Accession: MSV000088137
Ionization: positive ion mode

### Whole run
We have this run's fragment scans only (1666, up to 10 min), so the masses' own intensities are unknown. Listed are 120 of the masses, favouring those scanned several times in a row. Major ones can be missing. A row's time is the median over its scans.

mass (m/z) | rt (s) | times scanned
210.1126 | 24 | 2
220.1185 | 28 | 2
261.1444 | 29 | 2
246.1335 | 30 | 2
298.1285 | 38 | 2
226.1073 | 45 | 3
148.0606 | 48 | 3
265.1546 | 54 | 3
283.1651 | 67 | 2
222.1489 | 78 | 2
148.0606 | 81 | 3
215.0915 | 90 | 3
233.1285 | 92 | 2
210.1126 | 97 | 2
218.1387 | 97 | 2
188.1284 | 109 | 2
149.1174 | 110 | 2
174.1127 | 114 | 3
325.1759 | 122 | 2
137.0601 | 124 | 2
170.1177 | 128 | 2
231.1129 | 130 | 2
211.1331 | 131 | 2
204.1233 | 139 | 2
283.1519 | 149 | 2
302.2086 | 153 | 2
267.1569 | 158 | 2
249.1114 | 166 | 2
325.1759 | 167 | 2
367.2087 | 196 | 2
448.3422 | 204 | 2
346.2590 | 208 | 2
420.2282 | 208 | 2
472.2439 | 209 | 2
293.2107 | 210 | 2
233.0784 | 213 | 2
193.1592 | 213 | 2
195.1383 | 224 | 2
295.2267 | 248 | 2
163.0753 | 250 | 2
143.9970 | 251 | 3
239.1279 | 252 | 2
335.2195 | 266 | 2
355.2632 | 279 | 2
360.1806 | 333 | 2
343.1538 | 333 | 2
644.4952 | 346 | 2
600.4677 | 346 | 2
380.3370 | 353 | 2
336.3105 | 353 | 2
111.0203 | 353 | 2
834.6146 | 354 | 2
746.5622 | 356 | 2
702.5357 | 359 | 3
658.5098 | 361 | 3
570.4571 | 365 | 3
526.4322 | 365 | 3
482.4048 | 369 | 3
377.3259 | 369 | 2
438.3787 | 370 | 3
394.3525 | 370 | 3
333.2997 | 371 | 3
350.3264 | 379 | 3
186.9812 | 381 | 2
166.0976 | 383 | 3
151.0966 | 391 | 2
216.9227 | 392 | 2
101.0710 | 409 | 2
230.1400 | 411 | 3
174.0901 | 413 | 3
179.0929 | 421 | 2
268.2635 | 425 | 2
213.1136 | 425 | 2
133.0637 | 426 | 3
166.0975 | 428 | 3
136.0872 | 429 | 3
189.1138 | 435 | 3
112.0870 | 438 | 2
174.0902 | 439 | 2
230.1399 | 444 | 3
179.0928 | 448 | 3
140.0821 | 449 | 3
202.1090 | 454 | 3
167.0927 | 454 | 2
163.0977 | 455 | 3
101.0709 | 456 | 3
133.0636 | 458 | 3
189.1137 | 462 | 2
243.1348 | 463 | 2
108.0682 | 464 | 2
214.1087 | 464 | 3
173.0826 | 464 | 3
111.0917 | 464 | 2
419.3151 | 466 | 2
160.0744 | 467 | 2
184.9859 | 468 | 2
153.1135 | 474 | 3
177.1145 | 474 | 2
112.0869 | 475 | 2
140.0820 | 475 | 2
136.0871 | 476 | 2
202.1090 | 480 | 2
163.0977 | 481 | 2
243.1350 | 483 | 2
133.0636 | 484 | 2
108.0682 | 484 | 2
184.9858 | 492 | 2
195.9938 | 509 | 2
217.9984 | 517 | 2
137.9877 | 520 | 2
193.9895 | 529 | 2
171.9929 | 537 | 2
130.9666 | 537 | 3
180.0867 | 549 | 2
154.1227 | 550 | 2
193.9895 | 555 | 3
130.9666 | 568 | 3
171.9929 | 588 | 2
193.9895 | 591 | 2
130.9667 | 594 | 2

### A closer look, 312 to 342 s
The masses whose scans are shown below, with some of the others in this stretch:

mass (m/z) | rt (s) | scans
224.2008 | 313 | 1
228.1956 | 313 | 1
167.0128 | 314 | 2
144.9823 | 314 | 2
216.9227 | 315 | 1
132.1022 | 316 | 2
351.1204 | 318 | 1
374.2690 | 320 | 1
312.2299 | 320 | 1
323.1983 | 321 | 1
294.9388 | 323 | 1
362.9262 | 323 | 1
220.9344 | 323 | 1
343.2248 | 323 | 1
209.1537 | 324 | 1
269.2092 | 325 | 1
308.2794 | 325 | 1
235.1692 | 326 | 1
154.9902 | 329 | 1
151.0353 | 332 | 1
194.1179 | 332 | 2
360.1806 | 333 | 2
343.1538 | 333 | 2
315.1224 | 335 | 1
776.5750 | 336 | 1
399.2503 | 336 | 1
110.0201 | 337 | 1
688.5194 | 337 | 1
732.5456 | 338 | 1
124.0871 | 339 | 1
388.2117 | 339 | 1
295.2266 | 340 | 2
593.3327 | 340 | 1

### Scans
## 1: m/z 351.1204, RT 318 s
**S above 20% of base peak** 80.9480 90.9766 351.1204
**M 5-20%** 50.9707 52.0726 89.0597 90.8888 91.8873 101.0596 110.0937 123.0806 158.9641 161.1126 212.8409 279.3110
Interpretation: Ion formula C19H20NaO5+; adduct and structure open. This ion alone may not settle the call. Much of the strong signal is not assigned to this ion.

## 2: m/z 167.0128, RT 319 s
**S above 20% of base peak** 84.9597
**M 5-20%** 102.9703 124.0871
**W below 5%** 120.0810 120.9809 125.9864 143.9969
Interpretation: Reads as calcium adduct ion (CaC5H7N2O2+).

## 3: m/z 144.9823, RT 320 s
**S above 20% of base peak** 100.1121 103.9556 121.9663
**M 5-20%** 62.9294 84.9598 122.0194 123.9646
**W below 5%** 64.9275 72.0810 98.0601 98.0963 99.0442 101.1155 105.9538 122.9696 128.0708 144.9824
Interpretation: Likely inorganic or metal-containing ion. This scan alone may not settle the call.

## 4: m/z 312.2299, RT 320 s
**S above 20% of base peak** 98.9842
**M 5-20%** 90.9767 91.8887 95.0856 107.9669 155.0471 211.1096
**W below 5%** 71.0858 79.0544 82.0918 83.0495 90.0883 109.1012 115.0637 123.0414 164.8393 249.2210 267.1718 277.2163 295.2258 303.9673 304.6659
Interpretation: Fragment formulas: 211.1096 C8H20O4P+, 155.0471 C4H12O4P+, 109.1012 C8H13+, 98.9842 H4O4P+, 95.0856 C7H11+. Ion C14H35NO4P+, likely [M+NH4]+ of C14H31O4P; structure open. Likely class: Organic phosphoric acids and derivatives.
Chance of each structure for C14H31O4P [M+NH4]+: dibutyl hexyl phosphate, CCCCCCOP(=O)(OCCCC)OCCCC 27%; something else 73%

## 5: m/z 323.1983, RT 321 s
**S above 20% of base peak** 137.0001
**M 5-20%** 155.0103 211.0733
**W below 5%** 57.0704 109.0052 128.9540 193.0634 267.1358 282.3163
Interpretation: Assigned product ions: 211.0733 C7H16O5P+, 155.0103 C3H8O5P+, 137.0001 C3H6O4P+. [M+H]+ of C15H31O5P, probably butyl 3-dibutoxyphosphorylpropanoate, CCCCOC(=O)CCP(=O)(OCCCC)OCCCC. Likely class: Organic phosphonic acids and derivatives.
Chance of each structure for C15H31O5P [M+H]+: butyl 3-dibutoxyphosphorylpropanoate, CCCCOC(=O)CCP(=O)(OCCCC)OCCCC 72%; something else 28%

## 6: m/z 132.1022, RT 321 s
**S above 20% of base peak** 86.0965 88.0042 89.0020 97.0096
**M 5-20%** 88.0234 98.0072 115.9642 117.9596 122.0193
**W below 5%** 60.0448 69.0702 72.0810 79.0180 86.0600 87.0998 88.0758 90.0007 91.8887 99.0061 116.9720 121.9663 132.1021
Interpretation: Fragment formulas: 86.0965 C5H12N+, 72.0810 C4H10N+, 69.0702 C5H9+. Ion C6H14NO2+, likely [M+H]+ of C6H13NO2; structure open. Much of the strong signal is not assigned to this ion.

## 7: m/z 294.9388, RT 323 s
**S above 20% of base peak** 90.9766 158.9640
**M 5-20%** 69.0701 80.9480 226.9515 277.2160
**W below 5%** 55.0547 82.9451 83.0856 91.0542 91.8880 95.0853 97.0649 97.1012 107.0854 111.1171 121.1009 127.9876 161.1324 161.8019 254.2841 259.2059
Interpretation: Likely salt cluster ion.

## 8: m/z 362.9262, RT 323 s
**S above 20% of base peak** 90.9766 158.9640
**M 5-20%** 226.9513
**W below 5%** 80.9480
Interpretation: Likely salt cluster ion.

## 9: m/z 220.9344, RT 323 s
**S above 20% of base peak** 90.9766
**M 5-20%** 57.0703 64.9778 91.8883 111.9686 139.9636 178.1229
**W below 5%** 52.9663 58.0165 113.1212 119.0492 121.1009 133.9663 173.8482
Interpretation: Likely inorganic or metal-containing ion.

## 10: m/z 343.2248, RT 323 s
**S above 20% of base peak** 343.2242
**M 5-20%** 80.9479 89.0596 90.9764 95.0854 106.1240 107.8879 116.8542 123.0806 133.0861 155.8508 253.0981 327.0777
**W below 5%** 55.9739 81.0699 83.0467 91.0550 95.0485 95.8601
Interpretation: Best ion formula, uncertain: C20H32NaO3+. This scan alone may not settle the call.

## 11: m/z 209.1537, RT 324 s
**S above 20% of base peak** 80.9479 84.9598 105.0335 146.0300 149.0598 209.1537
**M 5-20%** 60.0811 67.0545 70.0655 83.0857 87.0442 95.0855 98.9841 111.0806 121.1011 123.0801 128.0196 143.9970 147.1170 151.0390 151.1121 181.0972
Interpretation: Fragments with one fitting formula: 151.1121 C10H15O+, 121.1011 C9H13+, 95.0855 C7H11+, 87.0442 C4H7O2+, 67.0545 C5H7+.

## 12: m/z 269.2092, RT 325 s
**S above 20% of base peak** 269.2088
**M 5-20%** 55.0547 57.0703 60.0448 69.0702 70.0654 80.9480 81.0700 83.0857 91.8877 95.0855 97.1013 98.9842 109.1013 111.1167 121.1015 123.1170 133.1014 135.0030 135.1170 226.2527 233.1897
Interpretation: Fragments with one fitting formula: 95.0855 C7H11+, 69.0702 C5H9+, 60.0448 C2H6NO+, 57.0703 C4H9+, 55.0547 C4H7+.

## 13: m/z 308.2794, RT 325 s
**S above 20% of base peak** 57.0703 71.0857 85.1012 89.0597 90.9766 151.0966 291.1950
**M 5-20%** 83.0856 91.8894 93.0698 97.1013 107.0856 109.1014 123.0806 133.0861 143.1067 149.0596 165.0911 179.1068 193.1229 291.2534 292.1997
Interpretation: Assigned ions: 151.0966 C6H15O4+, 71.0857 C5H11+, 57.0703 C4H9+. Tentatively 2-[2-(2-decoxyethoxy)ethoxy]ethanol, CCCCCCCCCCOCCOCCOCCO or a related isomer (C16H34O4, [M+NH4]+). Likely class: Organooxygen compounds.
Chance of each structure for C16H34O4 [M+NH4]+: 2-[2-(2-decoxyethoxy)ethoxy]ethanol, CCCCCCCCCCOCCOCCOCCO 38%; 2-[2-[2-(7-methylnonoxy)ethoxy]ethoxy]ethanol, CCC(C)CCCCCCOCCOCCOCCO 4%; 2-[2-[2-(8-methylnonoxy)ethoxy]ethoxy]ethanol, CC(C)CCCCCCCOCCOCCOCCO 4%; something else 54%

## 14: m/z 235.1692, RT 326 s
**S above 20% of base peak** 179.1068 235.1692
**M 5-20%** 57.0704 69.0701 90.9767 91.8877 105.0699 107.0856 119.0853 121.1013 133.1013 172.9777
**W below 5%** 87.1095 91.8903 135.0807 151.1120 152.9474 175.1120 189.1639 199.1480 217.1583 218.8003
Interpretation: Assigned product ions: 179.1068 C11H15O2+, 133.1013 C10H13+, 69.0701 C5H9+, 57.0704 C4H9+. Ion C15H23O2+, likely [M+H]+ of C15H22O2; structure open.
Chance of each structure for C15H22O2 [M+H]+: 3,5-Ditert-butyl-4-hydroxybenzaldehyde, CC(C)(C)c1cc(C=O)cc(C(C)(C)C)c1O 16%; CCC(C)C(=O)C1=CCC(CC=C(C)C)C1=O 3%; something else 81%

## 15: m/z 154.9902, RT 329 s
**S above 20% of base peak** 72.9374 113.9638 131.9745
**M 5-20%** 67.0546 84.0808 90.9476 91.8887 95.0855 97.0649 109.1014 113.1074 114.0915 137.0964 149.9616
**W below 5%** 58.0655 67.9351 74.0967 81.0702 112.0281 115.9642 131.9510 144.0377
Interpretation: Reads as iron adduct ion (FeC4H7N2O+).

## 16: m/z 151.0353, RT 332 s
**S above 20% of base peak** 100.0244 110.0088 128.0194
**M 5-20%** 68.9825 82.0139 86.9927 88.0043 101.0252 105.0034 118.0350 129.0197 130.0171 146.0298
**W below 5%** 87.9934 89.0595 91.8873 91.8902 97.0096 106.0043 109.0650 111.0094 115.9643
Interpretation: Reads as magnesium adduct ion (MgC5H7N2O2+).

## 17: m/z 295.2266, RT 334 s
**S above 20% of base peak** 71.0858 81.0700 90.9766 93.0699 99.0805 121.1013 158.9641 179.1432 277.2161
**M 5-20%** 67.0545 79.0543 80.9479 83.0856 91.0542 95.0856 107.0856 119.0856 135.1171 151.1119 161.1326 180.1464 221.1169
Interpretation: Ion C18H31O3+, likely [M+H]+ of C18H30O3; structure open.

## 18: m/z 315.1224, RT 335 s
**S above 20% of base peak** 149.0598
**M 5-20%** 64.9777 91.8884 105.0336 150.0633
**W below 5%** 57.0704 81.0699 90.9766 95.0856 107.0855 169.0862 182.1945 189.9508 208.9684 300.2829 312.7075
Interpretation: Assigned product ions: 149.0598 C9H9O2+, 105.0336 C7H5O+, 57.0704 C4H9+. [M+H]+ of C18H18O5, probably Diethylene glycol dibenzoate, O=C(OCCOCCOC(=O)c1ccccc1)c1ccccc1.
Chance of each structure for C18H18O5 [M+H]+: Diethylene glycol dibenzoate, O=C(OCCOCCOC(=O)c1ccccc1)c1ccccc1 82%; something else 18%

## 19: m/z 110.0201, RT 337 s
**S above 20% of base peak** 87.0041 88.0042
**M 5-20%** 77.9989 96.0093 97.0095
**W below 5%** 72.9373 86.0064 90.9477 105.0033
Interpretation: Likely inorganic or metal-containing ion.

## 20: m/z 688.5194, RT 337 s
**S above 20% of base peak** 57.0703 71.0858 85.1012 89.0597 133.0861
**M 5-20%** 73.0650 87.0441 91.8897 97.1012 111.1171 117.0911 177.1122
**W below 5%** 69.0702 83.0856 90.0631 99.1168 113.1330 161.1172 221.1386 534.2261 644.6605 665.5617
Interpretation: Peaks explained: 133.0861 C6H13O3+, 89.0597 C4H9O2+. Tentatively CCCCCCCCCCCCOCCOCCOCCOCCOCCOCCOCCOCCOCCOCCOCCO or a related isomer (C34H70O12, [M+NH4]+). Likely class: Organooxygen compounds.

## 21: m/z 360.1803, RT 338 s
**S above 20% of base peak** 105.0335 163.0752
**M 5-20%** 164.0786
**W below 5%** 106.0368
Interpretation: Fragment formulas: 163.0752 C10H11O2+, 105.0335 C7H5O+. [M+NH4]+ of C20H22O5; best candidate, uncertain: Di(propylene glycol) dibenzoate, CC(COCC(C)OC(=O)c1ccccc1)OC(=O)c1ccccc1. Likely class: Benzene and substituted derivatives.
Chance of each structure for C20H22O5 [M+NH4]+: Di(propylene glycol) dibenzoate, CC(COCC(C)OC(=O)c1ccccc1)OC(=O)c1ccccc1 63%; 2-(2-benzoyloxypropoxy)propyl benzoate, CC(COC(=O)c1ccccc1)OCC(C)OC(=O)c1ccccc1 14%; 2-(1-benzoyloxypropan-2-yloxy)propyl benzoate, CC(COC(=O)c1ccccc1)OC(C)COC(=O)c1ccccc1 6%; 3-(3-benzoyloxypropoxy)propyl benzoate, O=C(OCCCOCCCOC(=O)c1ccccc1)c1ccccc1 4%; something else 13%

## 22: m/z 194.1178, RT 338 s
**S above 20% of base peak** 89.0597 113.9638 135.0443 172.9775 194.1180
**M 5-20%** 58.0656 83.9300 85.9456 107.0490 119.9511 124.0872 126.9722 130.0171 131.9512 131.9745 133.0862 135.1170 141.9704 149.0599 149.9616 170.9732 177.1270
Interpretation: Ion formula C11H16NO2+; adduct and structure open. This scan alone may not settle the call.

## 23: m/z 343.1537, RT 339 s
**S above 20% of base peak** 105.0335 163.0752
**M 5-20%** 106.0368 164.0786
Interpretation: Elutes with scan 21, and the two masses fit one molecule, C20H22O5, as [M+NH4]+ there and [M+H]+ here. Fragment formulas: 163.0752 C10H11O2+, 105.0335 C7H5O+. [M+H]+ of C20H22O5; best candidate, uncertain: Di(propylene glycol) dibenzoate, CC(COCC(C)OC(=O)c1ccccc1)OC(=O)c1ccccc1.
Chance of each structure for C20H22O5 [M+H]+: Di(propylene glycol) dibenzoate, CC(COCC(C)OC(=O)c1ccccc1)OC(=O)c1ccccc1 61%; 2-(2-benzoyloxypropoxy)propyl benzoate, CC(COC(=O)c1ccccc1)OCC(C)OC(=O)c1ccccc1 11%; 3-(3-benzoyloxypropoxy)propyl benzoate, O=C(OCCCOCCCOC(=O)c1ccccc1)c1ccccc1 10%; 2-(1-benzoyloxypropan-2-yloxy)propyl benzoate, CC(COC(=O)c1ccccc1)OC(C)COC(=O)c1ccccc1 9%; something else 9%

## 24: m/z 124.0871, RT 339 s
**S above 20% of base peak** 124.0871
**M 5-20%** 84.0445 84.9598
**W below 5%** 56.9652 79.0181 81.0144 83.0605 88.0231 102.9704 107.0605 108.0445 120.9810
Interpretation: Best ion formula, uncertain: C6H10N3+. This spectrum alone may not be enough to confirm it.

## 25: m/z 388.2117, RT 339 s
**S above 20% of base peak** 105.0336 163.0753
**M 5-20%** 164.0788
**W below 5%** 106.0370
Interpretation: Fragments: 163.0753 C10H11O2+, 105.0336 C7H5O+. Best ion formula, uncertain: C22H30NO5+.

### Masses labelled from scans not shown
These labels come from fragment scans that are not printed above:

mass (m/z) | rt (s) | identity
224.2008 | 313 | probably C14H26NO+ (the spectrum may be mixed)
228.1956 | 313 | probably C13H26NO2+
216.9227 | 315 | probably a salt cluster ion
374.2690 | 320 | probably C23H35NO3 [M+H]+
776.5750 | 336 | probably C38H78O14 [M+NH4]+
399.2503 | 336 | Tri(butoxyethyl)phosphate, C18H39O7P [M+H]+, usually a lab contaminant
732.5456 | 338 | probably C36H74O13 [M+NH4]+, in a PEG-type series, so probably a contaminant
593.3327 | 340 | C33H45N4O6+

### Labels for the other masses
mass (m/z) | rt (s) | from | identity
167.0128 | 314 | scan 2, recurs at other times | probably a calcium adduct ion (perhaps background, or a peak's tail)
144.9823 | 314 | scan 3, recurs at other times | probably an inorganic or metal-containing ion (perhaps background, or a peak's tail)
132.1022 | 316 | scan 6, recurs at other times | probably C6H13NO2 [M+H]+ (the spectrum may be mixed) (perhaps background, or a peak's tail)
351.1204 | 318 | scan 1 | probably C19H20NaO5+ (the spectrum may be mixed)
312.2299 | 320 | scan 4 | probably C14H31O4P [M+NH4]+
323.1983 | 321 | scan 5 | likely butyl 3-dibutoxyphosphorylpropanoate, C15H31O5P [M+H]+, usually a lab contaminant
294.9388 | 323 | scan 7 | probably a salt cluster ion
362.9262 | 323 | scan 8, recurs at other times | probably a salt cluster ion (perhaps background, or a peak's tail)
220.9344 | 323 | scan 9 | probably an inorganic or metal-containing ion
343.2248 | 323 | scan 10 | tentatively C20H32NaO3+
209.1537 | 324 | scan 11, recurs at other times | unknown (perhaps background, or a peak's tail)
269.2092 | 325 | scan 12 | unknown
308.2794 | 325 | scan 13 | tentatively 2-[2-(2-decoxyethoxy)ethoxy]ethanol or an isomer, C16H34O4 [M+NH4]+, usually a lab contaminant
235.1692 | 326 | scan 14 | probably C15H22O2 [M+H]+
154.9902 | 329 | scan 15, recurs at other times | probably an iron adduct ion (perhaps background, or a peak's tail)
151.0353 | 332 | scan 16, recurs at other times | probably a magnesium adduct ion (perhaps background, or a peak's tail)
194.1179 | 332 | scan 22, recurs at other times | probably C11H16NO2+ (perhaps background, or a peak's tail)
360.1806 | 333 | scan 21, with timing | probably [M+NH4]+ of the molecule that gives 343.1538 (tentatively Di(propylene glycol) dibenzoate), usually a lab contaminant
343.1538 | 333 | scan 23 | tentatively Di(propylene glycol) dibenzoate, C20H22O5 [M+H]+, usually a lab contaminant
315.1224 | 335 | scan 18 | likely Diethylene glycol dibenzoate, C18H18O5 [M+H]+, usually a lab contaminant
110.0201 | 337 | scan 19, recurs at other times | probably an inorganic or metal-containing ion (perhaps background, or a peak's tail)
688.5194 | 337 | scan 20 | tentatively CCCCCCCCCCCCOCCOCCOCCOCCOCCOCCOCCOCCOCCOCCOCCO or an isomer, C34H70O12 [M+NH4]+, usually a lab contaminant
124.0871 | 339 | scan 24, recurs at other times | tentatively C6H10N3+ (perhaps background, or a peak's tail)
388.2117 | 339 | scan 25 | tentatively C22H30NO5+
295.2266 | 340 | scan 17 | probably C18H30O3 [M+H]+

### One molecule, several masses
- At 333 s, 2 masses probably come from one molecule, tentatively Di(propylene glycol) dibenzoate (C20H22O5), usually a lab contaminant: 343.1538 [M+H]+ and 360.1806 [M+NH4]+.